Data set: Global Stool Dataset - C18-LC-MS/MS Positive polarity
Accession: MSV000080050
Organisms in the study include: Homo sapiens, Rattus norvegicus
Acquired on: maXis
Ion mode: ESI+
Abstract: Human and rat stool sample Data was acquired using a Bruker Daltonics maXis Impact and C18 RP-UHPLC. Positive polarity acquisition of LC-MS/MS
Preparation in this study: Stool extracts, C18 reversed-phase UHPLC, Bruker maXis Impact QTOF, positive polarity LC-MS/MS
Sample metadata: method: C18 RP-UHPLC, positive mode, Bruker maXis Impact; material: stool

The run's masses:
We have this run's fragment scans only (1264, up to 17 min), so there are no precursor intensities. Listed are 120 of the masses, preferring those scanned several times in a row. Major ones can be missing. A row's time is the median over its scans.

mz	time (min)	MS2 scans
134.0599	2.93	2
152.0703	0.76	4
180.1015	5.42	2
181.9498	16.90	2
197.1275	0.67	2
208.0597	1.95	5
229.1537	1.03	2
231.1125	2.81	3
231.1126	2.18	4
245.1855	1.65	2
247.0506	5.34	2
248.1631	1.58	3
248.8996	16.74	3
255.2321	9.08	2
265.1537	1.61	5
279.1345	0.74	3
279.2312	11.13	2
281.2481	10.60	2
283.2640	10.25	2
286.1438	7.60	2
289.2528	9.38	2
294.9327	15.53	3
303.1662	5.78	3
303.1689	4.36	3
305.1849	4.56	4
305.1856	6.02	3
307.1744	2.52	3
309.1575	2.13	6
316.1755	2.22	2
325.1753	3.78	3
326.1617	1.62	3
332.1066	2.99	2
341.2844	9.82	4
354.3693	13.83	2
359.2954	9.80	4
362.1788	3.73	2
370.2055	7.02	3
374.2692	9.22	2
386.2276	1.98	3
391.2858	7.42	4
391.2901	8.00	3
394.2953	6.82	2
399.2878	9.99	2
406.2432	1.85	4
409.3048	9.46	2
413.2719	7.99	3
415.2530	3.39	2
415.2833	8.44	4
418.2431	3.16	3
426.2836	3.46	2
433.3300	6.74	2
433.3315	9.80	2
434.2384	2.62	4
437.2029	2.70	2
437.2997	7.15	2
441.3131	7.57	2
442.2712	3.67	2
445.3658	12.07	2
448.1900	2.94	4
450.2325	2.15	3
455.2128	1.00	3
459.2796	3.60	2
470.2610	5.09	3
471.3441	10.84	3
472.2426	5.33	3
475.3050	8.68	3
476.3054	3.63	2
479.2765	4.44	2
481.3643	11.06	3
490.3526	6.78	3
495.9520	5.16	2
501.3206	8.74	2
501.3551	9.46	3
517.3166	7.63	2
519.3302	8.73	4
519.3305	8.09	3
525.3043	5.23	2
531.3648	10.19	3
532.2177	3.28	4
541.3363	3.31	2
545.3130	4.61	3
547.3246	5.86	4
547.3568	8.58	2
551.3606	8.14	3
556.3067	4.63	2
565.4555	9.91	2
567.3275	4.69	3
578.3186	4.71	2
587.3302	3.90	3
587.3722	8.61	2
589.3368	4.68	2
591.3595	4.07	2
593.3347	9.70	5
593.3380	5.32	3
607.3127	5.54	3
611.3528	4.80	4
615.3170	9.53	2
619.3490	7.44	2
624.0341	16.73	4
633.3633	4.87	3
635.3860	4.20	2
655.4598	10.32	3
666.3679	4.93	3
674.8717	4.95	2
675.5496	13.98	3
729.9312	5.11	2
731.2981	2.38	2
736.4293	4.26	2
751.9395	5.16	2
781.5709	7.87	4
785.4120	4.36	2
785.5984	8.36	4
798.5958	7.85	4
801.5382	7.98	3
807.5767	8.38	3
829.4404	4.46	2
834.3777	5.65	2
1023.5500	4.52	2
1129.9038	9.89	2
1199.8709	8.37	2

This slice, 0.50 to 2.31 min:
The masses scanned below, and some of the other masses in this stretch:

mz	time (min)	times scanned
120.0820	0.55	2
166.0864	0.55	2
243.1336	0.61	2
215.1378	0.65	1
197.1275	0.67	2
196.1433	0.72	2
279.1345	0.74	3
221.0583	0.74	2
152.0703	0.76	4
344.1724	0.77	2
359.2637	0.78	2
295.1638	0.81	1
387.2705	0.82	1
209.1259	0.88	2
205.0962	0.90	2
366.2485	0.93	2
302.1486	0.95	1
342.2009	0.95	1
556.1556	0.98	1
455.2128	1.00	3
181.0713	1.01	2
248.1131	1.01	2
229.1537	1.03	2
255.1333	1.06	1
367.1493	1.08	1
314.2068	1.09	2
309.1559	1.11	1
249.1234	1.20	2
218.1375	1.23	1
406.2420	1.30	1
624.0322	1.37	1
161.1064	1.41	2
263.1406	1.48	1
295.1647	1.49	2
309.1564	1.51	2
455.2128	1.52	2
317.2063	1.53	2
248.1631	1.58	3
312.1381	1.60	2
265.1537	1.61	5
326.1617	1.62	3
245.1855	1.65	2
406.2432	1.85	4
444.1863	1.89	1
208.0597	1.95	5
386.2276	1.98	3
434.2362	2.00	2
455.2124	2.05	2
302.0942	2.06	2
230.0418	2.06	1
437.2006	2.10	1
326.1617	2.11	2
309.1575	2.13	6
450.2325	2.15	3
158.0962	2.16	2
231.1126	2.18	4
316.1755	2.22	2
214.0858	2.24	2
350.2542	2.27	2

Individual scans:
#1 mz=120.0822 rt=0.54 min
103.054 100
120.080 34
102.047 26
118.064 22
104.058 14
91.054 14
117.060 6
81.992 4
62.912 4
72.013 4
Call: Composition C8H10N+; not identified further.

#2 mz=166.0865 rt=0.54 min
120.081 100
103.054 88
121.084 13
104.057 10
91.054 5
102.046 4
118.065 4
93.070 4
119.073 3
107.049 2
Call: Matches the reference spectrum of Phenylalanine. Formula C9H11NO2, ion [M+H]+, structure NC(Cc1ccccc1)C(=O)O. Class: Organic acids and derivatives / Carboxylic acids and derivatives.

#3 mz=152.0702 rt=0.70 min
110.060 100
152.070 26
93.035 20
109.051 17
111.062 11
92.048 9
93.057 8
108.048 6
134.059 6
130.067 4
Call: [M+H]+ of C8H9NO2: Acetaminophen, CC(=O)Nc1ccc(O)cc1.
Chance of each structure for C8H9NO2 [M+H]+:
  Acetaminophen, CC(=O)Nc1ccc(O)cc1: 92%
  none of these: 8%

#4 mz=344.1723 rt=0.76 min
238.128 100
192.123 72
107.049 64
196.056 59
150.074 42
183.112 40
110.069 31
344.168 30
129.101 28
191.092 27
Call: No annotation.

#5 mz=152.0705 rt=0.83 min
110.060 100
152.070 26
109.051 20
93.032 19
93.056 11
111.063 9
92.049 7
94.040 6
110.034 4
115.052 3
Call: Composition C8H10NO2+; not identified further.

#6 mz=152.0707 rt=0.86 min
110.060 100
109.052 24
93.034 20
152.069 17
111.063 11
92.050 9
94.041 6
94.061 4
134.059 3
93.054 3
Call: [M+H]+ of C8H9NO2: Acetaminophen, CC(=O)Nc1ccc(O)cc1.
Chance of each structure for C8H9NO2 [M+H]+:
  Acetaminophen, CC(=O)Nc1ccc(O)cc1: 93%
  none of these: 7%

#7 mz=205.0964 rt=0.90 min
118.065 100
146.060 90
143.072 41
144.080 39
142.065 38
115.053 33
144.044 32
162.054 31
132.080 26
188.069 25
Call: Level 3: C11H12N2O2 | [M+H]+ | Tryptophan or isomer | NC(Cc1c[nH]c2ccccc12)C(=O)O

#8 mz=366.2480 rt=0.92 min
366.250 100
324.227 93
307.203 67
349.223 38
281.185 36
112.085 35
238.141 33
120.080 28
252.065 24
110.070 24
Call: Precursor loses NH3 to 349.223.

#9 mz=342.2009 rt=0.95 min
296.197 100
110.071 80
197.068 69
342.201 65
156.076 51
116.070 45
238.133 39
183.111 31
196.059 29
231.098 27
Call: Low-mass fragments fit 116.070 C5H10NO2+.

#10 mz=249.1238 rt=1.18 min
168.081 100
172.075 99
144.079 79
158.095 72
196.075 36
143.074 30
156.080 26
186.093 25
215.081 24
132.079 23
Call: C13H17N2O3+; most likely C13H16N2O3 as [M+H]+. No structure assigned.
Chance of each structure for C13H16N2O3 [M+H]+:
  2-amino-3-[2-(2-hydroxyethyl)-1H-indol-3-yl]propanoic acid, NC(Cc1c(CCO)[nH]c2ccccc12)C(=O)O: 26%
  NC(CC12COCC1Nc1ccccc12)C(=O)O: 6%
  NC(CC12CCOC1Nc1ccccc12)C(=O)O: 4%
  NC(CC12OCCC1Nc1ccccc12)C(=O)O: 4%
  none of these: 60%

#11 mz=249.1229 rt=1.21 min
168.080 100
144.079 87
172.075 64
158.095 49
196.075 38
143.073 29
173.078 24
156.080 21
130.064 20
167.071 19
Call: C13H17N2O3+; most likely C13H16N2O3 as [M+H]+. No structure assigned.
Chance of each structure for C13H16N2O3 [M+H]+:
  2-amino-3-[2-(2-hydroxyethyl)-1H-indol-3-yl]propanoic acid, NC(Cc1c(CCO)[nH]c2ccccc12)C(=O)O: 26%
  NC(CC12COCC1Nc1ccccc12)C(=O)O: 6%
  NC(CC12CCOC1Nc1ccccc12)C(=O)O: 4%
  NC(CC12OCCC1Nc1ccccc12)C(=O)O: 4%
  none of these: 60%

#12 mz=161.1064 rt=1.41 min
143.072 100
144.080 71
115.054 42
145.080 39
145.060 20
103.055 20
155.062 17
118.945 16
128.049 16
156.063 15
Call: Precursor loses NH3 to 144.080. Tentative composition C10H13N2+. Likely class: Indoles and derivatives.
Chance of each structure for C10H12N2 [M+H]+:
  Tryptamine, NCCc1c[nH]c2ccccc12: 27%
  Anatabine, C1=CCC(c2cccnc2)NC1: 6%
  none of these: 67%

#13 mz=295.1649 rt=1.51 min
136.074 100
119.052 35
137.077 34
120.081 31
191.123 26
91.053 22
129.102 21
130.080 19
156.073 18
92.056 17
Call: Fragments: 129.102 C6H13N2O+, 120.081 C8H10N+. Tentative composition C15H23N2O4+. Some main peaks are unassigned, so the spectrum may be mixed.

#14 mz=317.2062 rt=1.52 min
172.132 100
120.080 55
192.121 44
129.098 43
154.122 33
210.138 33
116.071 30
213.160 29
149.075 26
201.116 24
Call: Tentative composition C15H29N2O5+. A better scan would help confirm this.

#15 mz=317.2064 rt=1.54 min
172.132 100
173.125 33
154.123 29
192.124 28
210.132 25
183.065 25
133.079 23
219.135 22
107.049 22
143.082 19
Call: Tentative composition C15H29N2O5+. A better scan would help confirm this.

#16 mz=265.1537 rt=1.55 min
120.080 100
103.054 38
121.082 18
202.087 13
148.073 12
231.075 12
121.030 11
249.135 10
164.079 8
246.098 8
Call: Assigned product ions: 202.087 C12H12NO2+, 120.080 C8H10N+, 103.054 C8H7+. C14H21N2O3+; most likely C14H20N2O3 as [M+H]+. No structure assigned. Likely class: Carboxylic acids and derivatives.

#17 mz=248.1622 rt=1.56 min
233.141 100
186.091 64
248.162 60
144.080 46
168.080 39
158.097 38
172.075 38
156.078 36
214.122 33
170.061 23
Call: Not annotated.

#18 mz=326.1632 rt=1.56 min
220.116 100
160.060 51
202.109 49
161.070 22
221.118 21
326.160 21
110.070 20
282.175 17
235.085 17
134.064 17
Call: No annotation.

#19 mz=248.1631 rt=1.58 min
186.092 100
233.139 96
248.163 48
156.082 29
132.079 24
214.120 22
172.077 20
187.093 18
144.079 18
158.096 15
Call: Tentative composition C15H22NO2+. A better scan would help confirm this.

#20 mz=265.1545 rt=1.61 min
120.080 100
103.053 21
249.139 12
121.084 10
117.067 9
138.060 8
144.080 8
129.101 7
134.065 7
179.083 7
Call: Assigned ions: 144.080 C10H10N+, 120.080 C8H10N+, 117.067 C4H9N2O2+, 103.053 C8H7+. C14H21N2O3+; most likely C14H20N2O3 as [M+H]+. No structure assigned. Likely class: Carboxylic acids and derivatives.

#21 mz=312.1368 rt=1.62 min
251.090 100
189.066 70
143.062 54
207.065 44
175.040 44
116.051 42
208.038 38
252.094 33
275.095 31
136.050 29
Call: Not annotated.

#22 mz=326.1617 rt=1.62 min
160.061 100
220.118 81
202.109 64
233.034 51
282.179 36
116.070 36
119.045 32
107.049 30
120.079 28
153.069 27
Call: Low-mass fragments fit 116.070 C5H10NO2+.

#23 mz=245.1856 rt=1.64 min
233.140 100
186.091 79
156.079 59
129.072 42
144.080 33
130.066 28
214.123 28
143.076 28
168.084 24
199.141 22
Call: Unknown.

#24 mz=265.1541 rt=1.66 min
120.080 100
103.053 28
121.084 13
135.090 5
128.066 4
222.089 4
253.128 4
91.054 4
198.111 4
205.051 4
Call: C14H21N2O3+; most likely C14H20N2O3 as [M+H]+. No structure assigned. Likely class: Carboxylic acids and derivatives.
Chance of each structure for C14H20N2O3 [M+H]+:
  CCOC(=O)C(C)NC(=O)C(N)Cc1ccccc1: 15%
  Phenylalanylvaline, CC(C)C(NC(=O)C(N)Cc1ccccc1)C(=O)O: 6%
  none of these: 79%

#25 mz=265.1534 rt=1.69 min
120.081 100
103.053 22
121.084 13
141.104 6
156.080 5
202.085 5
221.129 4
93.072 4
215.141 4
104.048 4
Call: Assigned ions: 156.080 C11H10N+, 120.081 C8H10N+, 103.053 C8H7+. C14H21N2O3+; most likely C14H20N2O3 as [M+H]+. No structure assigned. Likely class: Carboxylic acids and derivatives.

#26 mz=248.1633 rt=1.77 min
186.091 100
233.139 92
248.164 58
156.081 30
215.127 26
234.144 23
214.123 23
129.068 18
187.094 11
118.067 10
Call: Composition C15H22NO2+; not identified further.

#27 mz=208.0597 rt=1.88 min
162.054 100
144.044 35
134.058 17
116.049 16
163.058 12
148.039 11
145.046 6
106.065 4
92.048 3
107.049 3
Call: Fragment formulas: 162.054 C9H8NO2+, 148.039 C8H6NO2+, 144.044 C9H6NO+, 116.049 C8H6N+. C10H10NO4+; most likely C10H9NO4 as [M+H]+. No structure assigned. Likely class: Indoles and derivatives.
Chance of each structure for C10H9NO4 [M+H]+:
  2-(7-hydroxy-2-oxo-1,3-dihydroindol-3-yl)acetic acid, O=C(O)CC1C(=O)Nc2c(O)cccc21: 14%
  2-(6-hydroxy-2-oxo-1,3-dihydroindol-3-yl)acetic acid, O=C(O)CC1C(=O)Nc2cc(O)ccc21: 5%
  2-(5-hydroxy-2-oxo-1,3-dihydroindol-3-yl)acetic acid, O=C(O)CC1C(=O)Nc2ccc(O)cc21 (in silico): 3%
  none of these: 78%

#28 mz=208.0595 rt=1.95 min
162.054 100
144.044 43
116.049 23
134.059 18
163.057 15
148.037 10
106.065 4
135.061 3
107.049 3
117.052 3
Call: Composition C10H10NO4+; not identified further. Likely class: Indoles and derivatives.

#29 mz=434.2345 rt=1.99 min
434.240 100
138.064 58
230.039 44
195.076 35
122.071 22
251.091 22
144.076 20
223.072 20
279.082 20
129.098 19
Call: Low-mass fragments fit 144.076 C5H10N3O2+.

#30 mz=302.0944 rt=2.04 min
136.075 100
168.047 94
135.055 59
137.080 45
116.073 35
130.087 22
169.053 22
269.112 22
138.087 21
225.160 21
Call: Composition C15H16N3O2S+; not identified further. A better scan would help confirm this.

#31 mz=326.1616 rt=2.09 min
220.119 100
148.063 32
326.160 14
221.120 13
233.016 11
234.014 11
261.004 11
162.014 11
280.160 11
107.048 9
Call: Tentative composition C17H20N5O2+.
Chance of each structure for C17H19N5O2 [M+H]+:
  Oc1ccccc1CN1CCC(n2nnc3cccnc32)C(O)C1 (in silico): 6%
  8-benzo[1,3]dioxol-,5-ylmethyl-9-butyl-9h-, CCCCn1c(Cc2ccc3c(c2)OCO3)nc2c(N)ncnc21: 4%
  4-[[[9-(oxan-2-yl)purin-6-yl]amino]methyl]phenol, Oc1ccc(CNc2ncnc3c2ncn3C2CCCCO2)cc1: 3%
  none of these: 87%

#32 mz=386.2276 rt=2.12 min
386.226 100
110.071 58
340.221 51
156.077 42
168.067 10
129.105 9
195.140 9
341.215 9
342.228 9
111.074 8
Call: Precursor loses CH2O2 to 340.221. Assigned ions: 340.221 C17H30N3O4+, 156.077 C6H10N3O2+, 110.071 C5H8N3+. Tentative composition C18H32N3O6+.

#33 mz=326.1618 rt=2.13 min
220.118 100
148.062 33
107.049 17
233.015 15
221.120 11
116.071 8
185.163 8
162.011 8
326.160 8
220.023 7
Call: Assigned ions: 220.118 C10H14N5O+, 148.062 C6H6N5+. Tentative composition C17H20N5O2+.

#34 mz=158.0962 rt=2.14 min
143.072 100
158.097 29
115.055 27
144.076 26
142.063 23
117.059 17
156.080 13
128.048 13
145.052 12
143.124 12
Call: Composition C11H12N+; not identified further. A better scan would help confirm this.

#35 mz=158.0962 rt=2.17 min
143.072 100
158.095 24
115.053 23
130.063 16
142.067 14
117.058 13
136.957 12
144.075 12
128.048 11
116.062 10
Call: Composition C11H12N+; not identified further. May be an in-source fragment.

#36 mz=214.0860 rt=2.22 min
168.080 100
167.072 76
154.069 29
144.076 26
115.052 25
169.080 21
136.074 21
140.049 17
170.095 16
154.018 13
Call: Precursor loses CO2 to 170.095, CH2O2 to 168.080. Assigned ions: 168.080 C12H10N+, 140.049 C10H6N+. C13H12NO2+; most likely C13H11NO2 as [M+H]+. No structure assigned. Some main peaks are unassigned, so the spectrum may be mixed.

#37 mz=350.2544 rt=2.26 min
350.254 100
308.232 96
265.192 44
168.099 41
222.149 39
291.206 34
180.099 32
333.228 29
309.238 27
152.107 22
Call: Precursor loses NH3 to 333.228.

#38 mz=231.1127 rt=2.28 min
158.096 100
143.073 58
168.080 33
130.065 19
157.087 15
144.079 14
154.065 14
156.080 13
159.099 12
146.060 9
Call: The precursor loses C2H5NO2 (glycine) to 156.080. Diagnostic: 130.065 indolylmethyl (quinolinium). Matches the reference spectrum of Tetrahydroharman-3-carboxylic acid. Formula C13H14N2O2, ion [M+H]+, structure CC1NC(C(=O)O)Cc2c1[nH]c1ccccc21. Compound class: Alkaloids and derivatives / Harmala alkaloids.

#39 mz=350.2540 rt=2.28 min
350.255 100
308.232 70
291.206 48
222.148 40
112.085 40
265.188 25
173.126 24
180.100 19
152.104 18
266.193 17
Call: Unknown.

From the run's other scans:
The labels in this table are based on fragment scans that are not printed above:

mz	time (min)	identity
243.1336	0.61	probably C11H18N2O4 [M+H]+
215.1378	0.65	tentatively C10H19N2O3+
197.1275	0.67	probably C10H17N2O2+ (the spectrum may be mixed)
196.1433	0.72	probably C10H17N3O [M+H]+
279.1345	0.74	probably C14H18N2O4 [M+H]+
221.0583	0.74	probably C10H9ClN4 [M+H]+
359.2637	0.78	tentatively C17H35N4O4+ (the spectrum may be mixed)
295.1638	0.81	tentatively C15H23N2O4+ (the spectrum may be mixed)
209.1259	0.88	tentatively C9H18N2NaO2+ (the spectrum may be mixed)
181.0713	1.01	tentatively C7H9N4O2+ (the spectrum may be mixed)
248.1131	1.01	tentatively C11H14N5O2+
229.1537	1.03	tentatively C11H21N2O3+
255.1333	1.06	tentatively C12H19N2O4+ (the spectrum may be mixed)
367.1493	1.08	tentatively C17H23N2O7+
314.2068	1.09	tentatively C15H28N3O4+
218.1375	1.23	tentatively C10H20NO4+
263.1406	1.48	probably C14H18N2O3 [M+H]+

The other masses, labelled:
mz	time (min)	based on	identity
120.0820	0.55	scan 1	C8H10N+
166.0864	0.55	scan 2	putatively Phenylalanine, C9H11NO2 [M+H]+
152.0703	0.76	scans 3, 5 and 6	Acetaminophen, C8H9NO2 [M+H]+
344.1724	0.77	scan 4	not assigned
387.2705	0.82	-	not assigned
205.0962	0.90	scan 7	tentatively Tryptophan or an isomer, C11H12N2O2 [M+H]+
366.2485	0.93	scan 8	not assigned
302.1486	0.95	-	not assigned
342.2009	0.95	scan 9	not assigned
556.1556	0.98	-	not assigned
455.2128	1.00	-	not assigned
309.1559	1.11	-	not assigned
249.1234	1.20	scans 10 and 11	probably C13H16N2O3 [M+H]+
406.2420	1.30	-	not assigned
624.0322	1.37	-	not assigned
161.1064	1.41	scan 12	tentatively C10H13N2+
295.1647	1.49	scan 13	tentatively C15H23N2O4+ (the spectrum may be mixed)
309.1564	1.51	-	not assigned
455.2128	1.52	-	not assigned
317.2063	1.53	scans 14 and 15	tentatively C15H29N2O5+
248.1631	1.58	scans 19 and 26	tentatively C15H22NO2+
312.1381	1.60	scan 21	not assigned
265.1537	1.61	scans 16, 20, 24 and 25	probably C14H20N2O3 [M+H]+
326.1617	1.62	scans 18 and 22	not assigned
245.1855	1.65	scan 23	not assigned
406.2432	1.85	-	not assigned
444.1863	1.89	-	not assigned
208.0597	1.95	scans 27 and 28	probably C10H9NO4 [M+H]+
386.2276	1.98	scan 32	tentatively C18H32N3O6+
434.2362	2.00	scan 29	not assigned
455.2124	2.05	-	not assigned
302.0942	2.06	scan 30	probably C15H16N3O2S+
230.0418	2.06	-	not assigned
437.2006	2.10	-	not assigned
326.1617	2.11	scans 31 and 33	tentatively C17H20N5O2+
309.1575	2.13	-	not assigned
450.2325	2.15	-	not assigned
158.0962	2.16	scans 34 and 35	probably C11H12N+
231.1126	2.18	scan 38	putatively Tetrahydroharman-3-carboxylic acid, C13H14N2O2 [M+H]+
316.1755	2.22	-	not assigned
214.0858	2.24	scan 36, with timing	probably [M+H-NH3]+ of the molecule that gives 231.1126 (putatively Tetrahydroharman-3-carboxylic acid)
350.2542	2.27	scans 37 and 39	not assigned

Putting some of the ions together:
- At 2.18 min, 2 masses probably come from one molecule, putatively Tetrahydroharman-3-carboxylic acid (C13H14N2O2): 231.1126 [M+H]+ and 214.0858 [M+H-NH3]+.